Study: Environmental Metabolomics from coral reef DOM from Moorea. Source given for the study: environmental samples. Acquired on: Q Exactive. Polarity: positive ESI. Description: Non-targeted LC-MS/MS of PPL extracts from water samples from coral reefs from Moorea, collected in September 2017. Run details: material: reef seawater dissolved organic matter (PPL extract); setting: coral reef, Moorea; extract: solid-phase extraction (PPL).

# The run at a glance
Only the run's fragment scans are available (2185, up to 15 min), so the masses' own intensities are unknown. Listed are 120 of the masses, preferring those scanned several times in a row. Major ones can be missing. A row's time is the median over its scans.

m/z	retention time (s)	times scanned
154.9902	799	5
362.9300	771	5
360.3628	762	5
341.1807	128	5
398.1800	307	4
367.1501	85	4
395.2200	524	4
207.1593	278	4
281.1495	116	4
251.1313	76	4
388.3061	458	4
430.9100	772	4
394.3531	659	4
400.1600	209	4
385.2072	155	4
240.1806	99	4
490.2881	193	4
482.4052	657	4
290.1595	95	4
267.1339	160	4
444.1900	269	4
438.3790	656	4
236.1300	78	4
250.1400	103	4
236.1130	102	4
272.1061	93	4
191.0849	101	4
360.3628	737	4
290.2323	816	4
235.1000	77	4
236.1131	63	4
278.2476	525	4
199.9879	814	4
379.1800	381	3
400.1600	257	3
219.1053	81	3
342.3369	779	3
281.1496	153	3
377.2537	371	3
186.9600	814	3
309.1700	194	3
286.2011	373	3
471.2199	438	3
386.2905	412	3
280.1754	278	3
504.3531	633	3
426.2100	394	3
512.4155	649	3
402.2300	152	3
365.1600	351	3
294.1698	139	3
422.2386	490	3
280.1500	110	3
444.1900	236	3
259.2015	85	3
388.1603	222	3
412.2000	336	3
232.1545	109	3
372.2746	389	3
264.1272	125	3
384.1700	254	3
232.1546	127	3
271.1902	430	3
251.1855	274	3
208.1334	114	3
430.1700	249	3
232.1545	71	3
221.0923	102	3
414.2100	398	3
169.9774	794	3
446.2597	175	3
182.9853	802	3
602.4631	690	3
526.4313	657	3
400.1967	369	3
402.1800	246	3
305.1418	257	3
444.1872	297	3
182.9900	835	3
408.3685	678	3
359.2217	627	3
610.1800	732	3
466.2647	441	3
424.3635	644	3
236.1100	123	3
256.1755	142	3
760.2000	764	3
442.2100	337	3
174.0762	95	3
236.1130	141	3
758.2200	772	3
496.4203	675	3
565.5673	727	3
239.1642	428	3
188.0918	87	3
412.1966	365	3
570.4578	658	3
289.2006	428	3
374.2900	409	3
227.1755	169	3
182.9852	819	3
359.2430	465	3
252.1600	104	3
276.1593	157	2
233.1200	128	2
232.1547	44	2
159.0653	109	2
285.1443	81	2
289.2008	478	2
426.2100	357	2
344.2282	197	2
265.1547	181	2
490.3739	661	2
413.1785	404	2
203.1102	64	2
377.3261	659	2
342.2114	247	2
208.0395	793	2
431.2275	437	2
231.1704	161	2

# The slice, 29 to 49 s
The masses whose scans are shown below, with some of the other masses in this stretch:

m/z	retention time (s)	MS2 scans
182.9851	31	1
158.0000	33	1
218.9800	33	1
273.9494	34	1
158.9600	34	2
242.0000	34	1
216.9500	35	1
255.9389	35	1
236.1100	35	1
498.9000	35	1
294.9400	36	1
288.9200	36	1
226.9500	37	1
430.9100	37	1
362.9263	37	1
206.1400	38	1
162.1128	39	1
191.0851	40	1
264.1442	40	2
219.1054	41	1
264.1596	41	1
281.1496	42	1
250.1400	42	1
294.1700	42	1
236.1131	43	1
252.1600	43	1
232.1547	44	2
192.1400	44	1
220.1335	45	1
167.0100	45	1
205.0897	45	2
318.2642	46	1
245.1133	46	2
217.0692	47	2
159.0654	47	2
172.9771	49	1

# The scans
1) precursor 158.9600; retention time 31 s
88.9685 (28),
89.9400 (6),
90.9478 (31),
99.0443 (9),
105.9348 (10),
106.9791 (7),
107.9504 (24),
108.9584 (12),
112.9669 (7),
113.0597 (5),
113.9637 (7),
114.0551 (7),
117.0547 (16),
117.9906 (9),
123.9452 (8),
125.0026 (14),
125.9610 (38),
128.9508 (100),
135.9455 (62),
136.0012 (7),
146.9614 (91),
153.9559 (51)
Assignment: Likely inorganic or metal-containing ion. Confidence 0.80.

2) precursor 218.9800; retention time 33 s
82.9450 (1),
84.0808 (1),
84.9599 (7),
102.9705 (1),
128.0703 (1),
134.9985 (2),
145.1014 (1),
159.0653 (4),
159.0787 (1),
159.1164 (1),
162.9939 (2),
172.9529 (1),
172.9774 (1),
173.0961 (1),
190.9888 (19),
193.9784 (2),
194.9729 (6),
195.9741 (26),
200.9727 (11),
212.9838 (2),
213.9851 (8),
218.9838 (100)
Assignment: Likely inorganic or metal-containing ion. Confidence 0.80.

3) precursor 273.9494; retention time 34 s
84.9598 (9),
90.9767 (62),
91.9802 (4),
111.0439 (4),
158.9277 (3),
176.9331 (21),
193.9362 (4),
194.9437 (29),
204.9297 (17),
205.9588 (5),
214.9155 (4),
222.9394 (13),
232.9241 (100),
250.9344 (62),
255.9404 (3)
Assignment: Likely inorganic or metal-containing ion. Confidence 0.80.

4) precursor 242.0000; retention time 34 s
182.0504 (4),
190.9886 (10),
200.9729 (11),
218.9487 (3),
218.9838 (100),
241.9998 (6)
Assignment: Likely inorganic or metal-containing ion. Confidence 0.80.

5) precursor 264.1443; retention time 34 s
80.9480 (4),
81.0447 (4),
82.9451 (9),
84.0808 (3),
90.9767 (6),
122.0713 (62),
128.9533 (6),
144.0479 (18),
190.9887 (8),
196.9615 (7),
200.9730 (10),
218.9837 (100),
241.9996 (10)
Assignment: Best ion formula, uncertain: C11H22NO6+. A better scan would help confirm this. Some main peaks are unassigned, so the spectrum may be mixed.

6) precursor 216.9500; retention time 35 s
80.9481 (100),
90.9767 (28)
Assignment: Likely inorganic or metal-containing ion. A better scan would help confirm this. Confidence 0.65.

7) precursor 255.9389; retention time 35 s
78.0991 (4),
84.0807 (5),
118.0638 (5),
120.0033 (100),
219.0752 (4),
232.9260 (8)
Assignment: Likely inorganic or metal-containing ion. A better scan would help confirm this. Confidence 0.78.

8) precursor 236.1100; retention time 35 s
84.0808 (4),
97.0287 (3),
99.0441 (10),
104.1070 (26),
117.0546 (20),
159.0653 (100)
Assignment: Fragments with one fitting formula: 104.1070 C5H14NO+.

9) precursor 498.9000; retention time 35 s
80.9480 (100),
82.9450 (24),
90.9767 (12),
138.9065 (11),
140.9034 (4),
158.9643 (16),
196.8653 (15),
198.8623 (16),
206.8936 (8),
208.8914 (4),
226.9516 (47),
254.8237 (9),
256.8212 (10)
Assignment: Likely salt cluster ion. Confidence 0.80.

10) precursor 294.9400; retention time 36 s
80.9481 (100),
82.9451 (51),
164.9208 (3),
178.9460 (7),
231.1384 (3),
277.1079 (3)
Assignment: Likely salt cluster ion. Confidence 0.80.

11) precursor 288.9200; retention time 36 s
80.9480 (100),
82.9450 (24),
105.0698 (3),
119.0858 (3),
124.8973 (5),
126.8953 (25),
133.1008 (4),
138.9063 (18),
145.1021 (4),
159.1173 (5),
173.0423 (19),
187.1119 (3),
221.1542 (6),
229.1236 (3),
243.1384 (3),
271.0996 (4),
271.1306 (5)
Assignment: Likely inorganic or metal-containing ion. Confidence 0.80.

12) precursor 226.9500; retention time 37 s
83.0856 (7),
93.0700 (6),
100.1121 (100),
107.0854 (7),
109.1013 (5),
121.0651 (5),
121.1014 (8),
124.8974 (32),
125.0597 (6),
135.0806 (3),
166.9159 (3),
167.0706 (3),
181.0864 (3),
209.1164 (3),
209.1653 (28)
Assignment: Likely salt cluster ion. A better scan would help confirm this. Confidence 0.78.

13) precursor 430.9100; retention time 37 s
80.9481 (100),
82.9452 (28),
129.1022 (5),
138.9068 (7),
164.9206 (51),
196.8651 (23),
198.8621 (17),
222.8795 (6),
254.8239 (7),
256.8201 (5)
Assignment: Likely salt cluster ion. Confidence 0.80.

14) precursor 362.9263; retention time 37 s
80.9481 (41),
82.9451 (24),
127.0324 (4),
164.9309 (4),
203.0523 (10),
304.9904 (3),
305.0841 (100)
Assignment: Likely salt cluster ion. A better scan would help confirm this. Confidence 0.78.

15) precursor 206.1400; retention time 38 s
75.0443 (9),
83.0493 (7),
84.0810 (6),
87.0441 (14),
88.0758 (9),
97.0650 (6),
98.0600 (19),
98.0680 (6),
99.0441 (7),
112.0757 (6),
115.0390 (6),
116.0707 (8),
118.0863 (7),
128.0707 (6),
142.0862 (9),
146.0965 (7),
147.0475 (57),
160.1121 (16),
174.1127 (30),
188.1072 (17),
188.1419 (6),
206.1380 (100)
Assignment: Likely formula C9H19NO4 ([M+H]+, ion C9H20NO4+). Confidence 0.79.
Candidates for C9H19NO4 [M+H]+, with the chance of each: 4-(dimethylamino)-2-methoxy-6-methyloxane-3,5-diol, COC1OC(C)C(O)C(N(C)C)C1O 26% | other 74%
Peak assignments: 75.0443 C3H7O2+ loss of C6H13NO2 | 83.0493 C5H7O+ | 84.0810 C5H10N+ loss of C4H10O4 | 87.0441 C4H7O2+ loss of C5H13NO2 | 88.0758 C4H10NO+ loss of C5H10O3 | 97.0650 C6H9O+ | 98.0600 C5H8NO+ | 99.0441 C5H7O2+ | 112.0757 C6H10NO+ | 116.0707 C5H10NO2+ loss of C4H10O2 | 118.0863 C5H12NO2+ loss of C4H8O2 | 128.0707 C6H10NO2+ | 142.0862 C7H12NO2+ | 174.1127 C8H16NO3+ loss of CH4O | 206.1380 C9H20NO4+ (precursor)

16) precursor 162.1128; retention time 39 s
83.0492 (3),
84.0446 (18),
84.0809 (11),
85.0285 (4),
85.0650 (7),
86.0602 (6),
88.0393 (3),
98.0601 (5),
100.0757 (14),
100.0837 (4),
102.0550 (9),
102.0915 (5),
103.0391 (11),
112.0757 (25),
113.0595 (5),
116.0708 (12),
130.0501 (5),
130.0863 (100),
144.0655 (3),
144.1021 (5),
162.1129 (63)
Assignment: Composition C7H16NO3+; not identified further. Confidence 1.00.
Peak assignments: 84.0446 C4H6NO+ | 84.0809 C5H10N+ loss of C2H6O3 | 85.0650 C5H9O+ loss of C2H7NO2 | 86.0602 C4H8NO+ loss of C3H8O2 | 98.0601 C5H8NO+ | 100.0757 C5H10NO+ loss of C2H6O2 | 102.0550 C4H8NO2+ loss of C3H8O | 102.0915 C5H12NO+ loss of C2H4O2 | 103.0391 C4H7O3+ loss of C3H9N | 112.0757 C6H10NO+ | 113.0595 C6H9O2+ | 116.0708 C5H10NO2+ loss of C2H6O | 130.0863 C6H12NO2+ loss of CH4O | 144.1021 C7H14NO2+ loss of H2O | 162.1129 C7H16NO3+ (precursor)

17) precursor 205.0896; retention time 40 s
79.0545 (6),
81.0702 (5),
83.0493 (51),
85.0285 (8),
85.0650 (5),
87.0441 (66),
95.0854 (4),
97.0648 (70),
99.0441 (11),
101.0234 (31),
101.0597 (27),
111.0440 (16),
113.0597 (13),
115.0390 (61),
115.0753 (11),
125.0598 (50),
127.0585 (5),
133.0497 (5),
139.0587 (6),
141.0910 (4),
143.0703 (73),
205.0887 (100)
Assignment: Best ion formula, uncertain: C9H17O3S+. A better scan would help confirm this. Confidence 0.69.
Peak assignments: 79.0545 C6H7+ | 81.0702 C6H9+ loss of C3H8O3S | 83.0493 C5H7O+ loss of C4H10O2S | 85.0285 C4H5O2+ loss of C5H12OS | 85.0650 C5H9O+ loss of C4H8O2S | 87.0441 C4H7O2+ loss of C5H10OS | 95.0854 C7H11+ loss of C2H6O3S | 97.0648 C6H9O+ loss of C3H8O2S | 99.0441 C5H7O2+ loss of C4H10OS | 101.0234 C4H5O3+ loss of C5H12S | 101.0597 C5H9O2+ loss of C4H8OS | 111.0440 C6H7O2+ | 113.0597 C6H9O2+ loss of C3H8OS | 115.0390 C5H7O3+ loss of C4H10S | 115.0753 C6H11O2+ loss of C3H6OS | 125.0598 C7H9O2+ | 127.0585 C7H11S+ loss of C2H6O3 | 139.0587 C8H11S+ | 141.0910 C8H13O2+ loss of CH4OS | 143.0703 C7H11O3+ loss of C2H6S | 205.0887 C9H17O3S+ (precursor)

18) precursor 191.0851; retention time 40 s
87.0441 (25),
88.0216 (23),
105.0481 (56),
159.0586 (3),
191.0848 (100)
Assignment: Likely formula C7H14N2O2S ([M+H]+, ion C7H15N2O2S+). Confidence 0.83.
Peak assignments: 87.0441 C4H7O2+ loss of C3H8N2S | 88.0216 C3H6NS+ loss of C4H9NO2 | 105.0481 C3H9N2S+ loss of C4H6O2 | 159.0586 C6H11N2OS+ loss of CH4O | 191.0848 C7H15N2O2S+ (precursor)

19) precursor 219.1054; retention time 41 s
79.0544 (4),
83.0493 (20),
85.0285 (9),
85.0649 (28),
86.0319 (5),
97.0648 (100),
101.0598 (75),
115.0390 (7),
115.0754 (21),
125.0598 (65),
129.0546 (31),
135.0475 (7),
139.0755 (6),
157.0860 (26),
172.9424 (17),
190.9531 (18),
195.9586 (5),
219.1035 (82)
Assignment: Ranked ion formulas (unconfirmed): C10H19O3S+, score 0.36. Fragments with one fitting formula: 157.0860 C8H13O3+, 129.0546 C6H9O3+, 115.0754 C6H11O2+, 115.0390 C5H7O3+, 101.0598 C5H9O2+, 97.0648 C6H9O+, 85.0649 C5H9O+, 85.0285 C4H5O2+, 83.0493 C5H7O+.

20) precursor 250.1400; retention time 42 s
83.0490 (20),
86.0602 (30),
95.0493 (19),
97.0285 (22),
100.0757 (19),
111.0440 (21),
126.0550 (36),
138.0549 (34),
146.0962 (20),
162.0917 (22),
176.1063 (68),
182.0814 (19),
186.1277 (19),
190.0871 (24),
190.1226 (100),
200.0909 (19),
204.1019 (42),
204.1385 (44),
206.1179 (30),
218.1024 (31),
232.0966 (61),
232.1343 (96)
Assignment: Fragments with one fitting formula: 126.0550 C6H8NO2+, 111.0440 C6H7O2+, 100.0757 C5H10NO+, 97.0285 C5H5O2+, 95.0493 C6H7O+, 86.0602 C4H8NO+, 83.0490 C5H7O+.

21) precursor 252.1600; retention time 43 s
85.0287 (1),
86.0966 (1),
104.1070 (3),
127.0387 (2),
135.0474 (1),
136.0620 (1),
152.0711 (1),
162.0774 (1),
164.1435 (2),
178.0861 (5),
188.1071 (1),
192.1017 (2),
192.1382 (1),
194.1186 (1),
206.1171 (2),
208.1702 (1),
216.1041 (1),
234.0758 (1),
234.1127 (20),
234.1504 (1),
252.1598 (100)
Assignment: Best ion formula, uncertain: C14H22NO3+.

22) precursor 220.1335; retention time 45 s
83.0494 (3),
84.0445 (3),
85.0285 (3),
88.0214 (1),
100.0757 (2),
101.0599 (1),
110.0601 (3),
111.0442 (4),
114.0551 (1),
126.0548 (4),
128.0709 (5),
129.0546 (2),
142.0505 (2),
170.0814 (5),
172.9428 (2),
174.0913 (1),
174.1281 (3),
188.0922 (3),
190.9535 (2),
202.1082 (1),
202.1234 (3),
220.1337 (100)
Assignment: Likely formula C13H17NO2 ([M+H]+, ion C13H18NO2+). Confidence 0.77.
Peak assignments: 83.0494 C5H7O+ loss of C8H11NO | 84.0445 C4H6NO+ loss of C9H12O | 85.0285 C4H5O2+ loss of C9H13N | 100.0757 C5H10NO+ loss of C8H8O | 101.0599 C5H9O2+ loss of C8H9N | 110.0601 C6H8NO+ loss of C7H10O | 111.0442 C6H7O2+ loss of C7H11N | 114.0551 C5H8NO2+ loss of C8H10 | 126.0548 C6H8NO2+ loss of C7H10 | 128.0709 C6H10NO2+ loss of C7H8 | 174.0913 C11H12NO+ loss of C2H6O | 174.1281 C12H16N+ loss of CH2O2 | 202.1234 C13H16NO+ loss of H2O | 220.1337 C13H18NO2+ (precursor)

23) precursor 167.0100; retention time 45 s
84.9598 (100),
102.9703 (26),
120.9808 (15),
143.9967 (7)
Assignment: Likely calcium adduct ion: CaC3H8N2O2Na+. Confidence 0.86.

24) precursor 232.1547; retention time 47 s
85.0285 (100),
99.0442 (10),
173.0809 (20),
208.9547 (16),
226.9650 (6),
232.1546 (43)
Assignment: Level 3: CAR 4:0 | C11H21NO4 | [M+H]+.
Peak assignments: 85.0285 C4H5O2+ loss of C7H17NO2 | 99.0442 C5H7O2+ loss of C6H15NO2 | 173.0809 C8H13O4+ loss of C3H9N | 232.1546 C11H22NO4+ (precursor)

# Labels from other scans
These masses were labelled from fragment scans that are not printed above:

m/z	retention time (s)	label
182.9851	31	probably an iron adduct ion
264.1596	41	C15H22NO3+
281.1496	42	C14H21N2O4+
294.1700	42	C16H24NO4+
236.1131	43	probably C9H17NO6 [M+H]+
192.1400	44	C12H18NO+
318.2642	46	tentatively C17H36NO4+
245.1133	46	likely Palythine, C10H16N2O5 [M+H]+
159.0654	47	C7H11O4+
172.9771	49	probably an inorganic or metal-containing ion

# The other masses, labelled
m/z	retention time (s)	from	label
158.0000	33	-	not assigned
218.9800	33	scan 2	probably an inorganic or metal-containing ion
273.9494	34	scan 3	probably an inorganic or metal-containing ion
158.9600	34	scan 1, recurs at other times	probably an inorganic or metal-containing ion (perhaps background, or a peak's tail)
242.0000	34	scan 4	probably an inorganic or metal-containing ion
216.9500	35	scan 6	probably an inorganic or metal-containing ion
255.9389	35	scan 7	probably an inorganic or metal-containing ion
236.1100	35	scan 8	not assigned
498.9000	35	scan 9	probably a salt cluster ion
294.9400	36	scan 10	probably a salt cluster ion
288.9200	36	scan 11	probably an inorganic or metal-containing ion
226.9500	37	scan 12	probably a salt cluster ion
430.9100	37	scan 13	probably a salt cluster ion
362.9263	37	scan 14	probably a salt cluster ion
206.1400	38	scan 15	probably C9H19NO4 [M+H]+
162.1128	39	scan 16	C7H16NO3+
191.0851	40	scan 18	probably C7H14N2O2S [M+H]+
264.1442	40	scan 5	tentatively C11H22NO6+ (the spectrum may be mixed)
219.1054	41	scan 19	not assigned
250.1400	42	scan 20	not assigned
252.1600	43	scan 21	tentatively C14H22NO3+
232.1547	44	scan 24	CAR 4:0, C11H21NO4 [M+H]+
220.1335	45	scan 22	probably C13H17NO2 [M+H]+
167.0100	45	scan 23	probably a calcium adduct ion
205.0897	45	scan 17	tentatively C9H17O3S+
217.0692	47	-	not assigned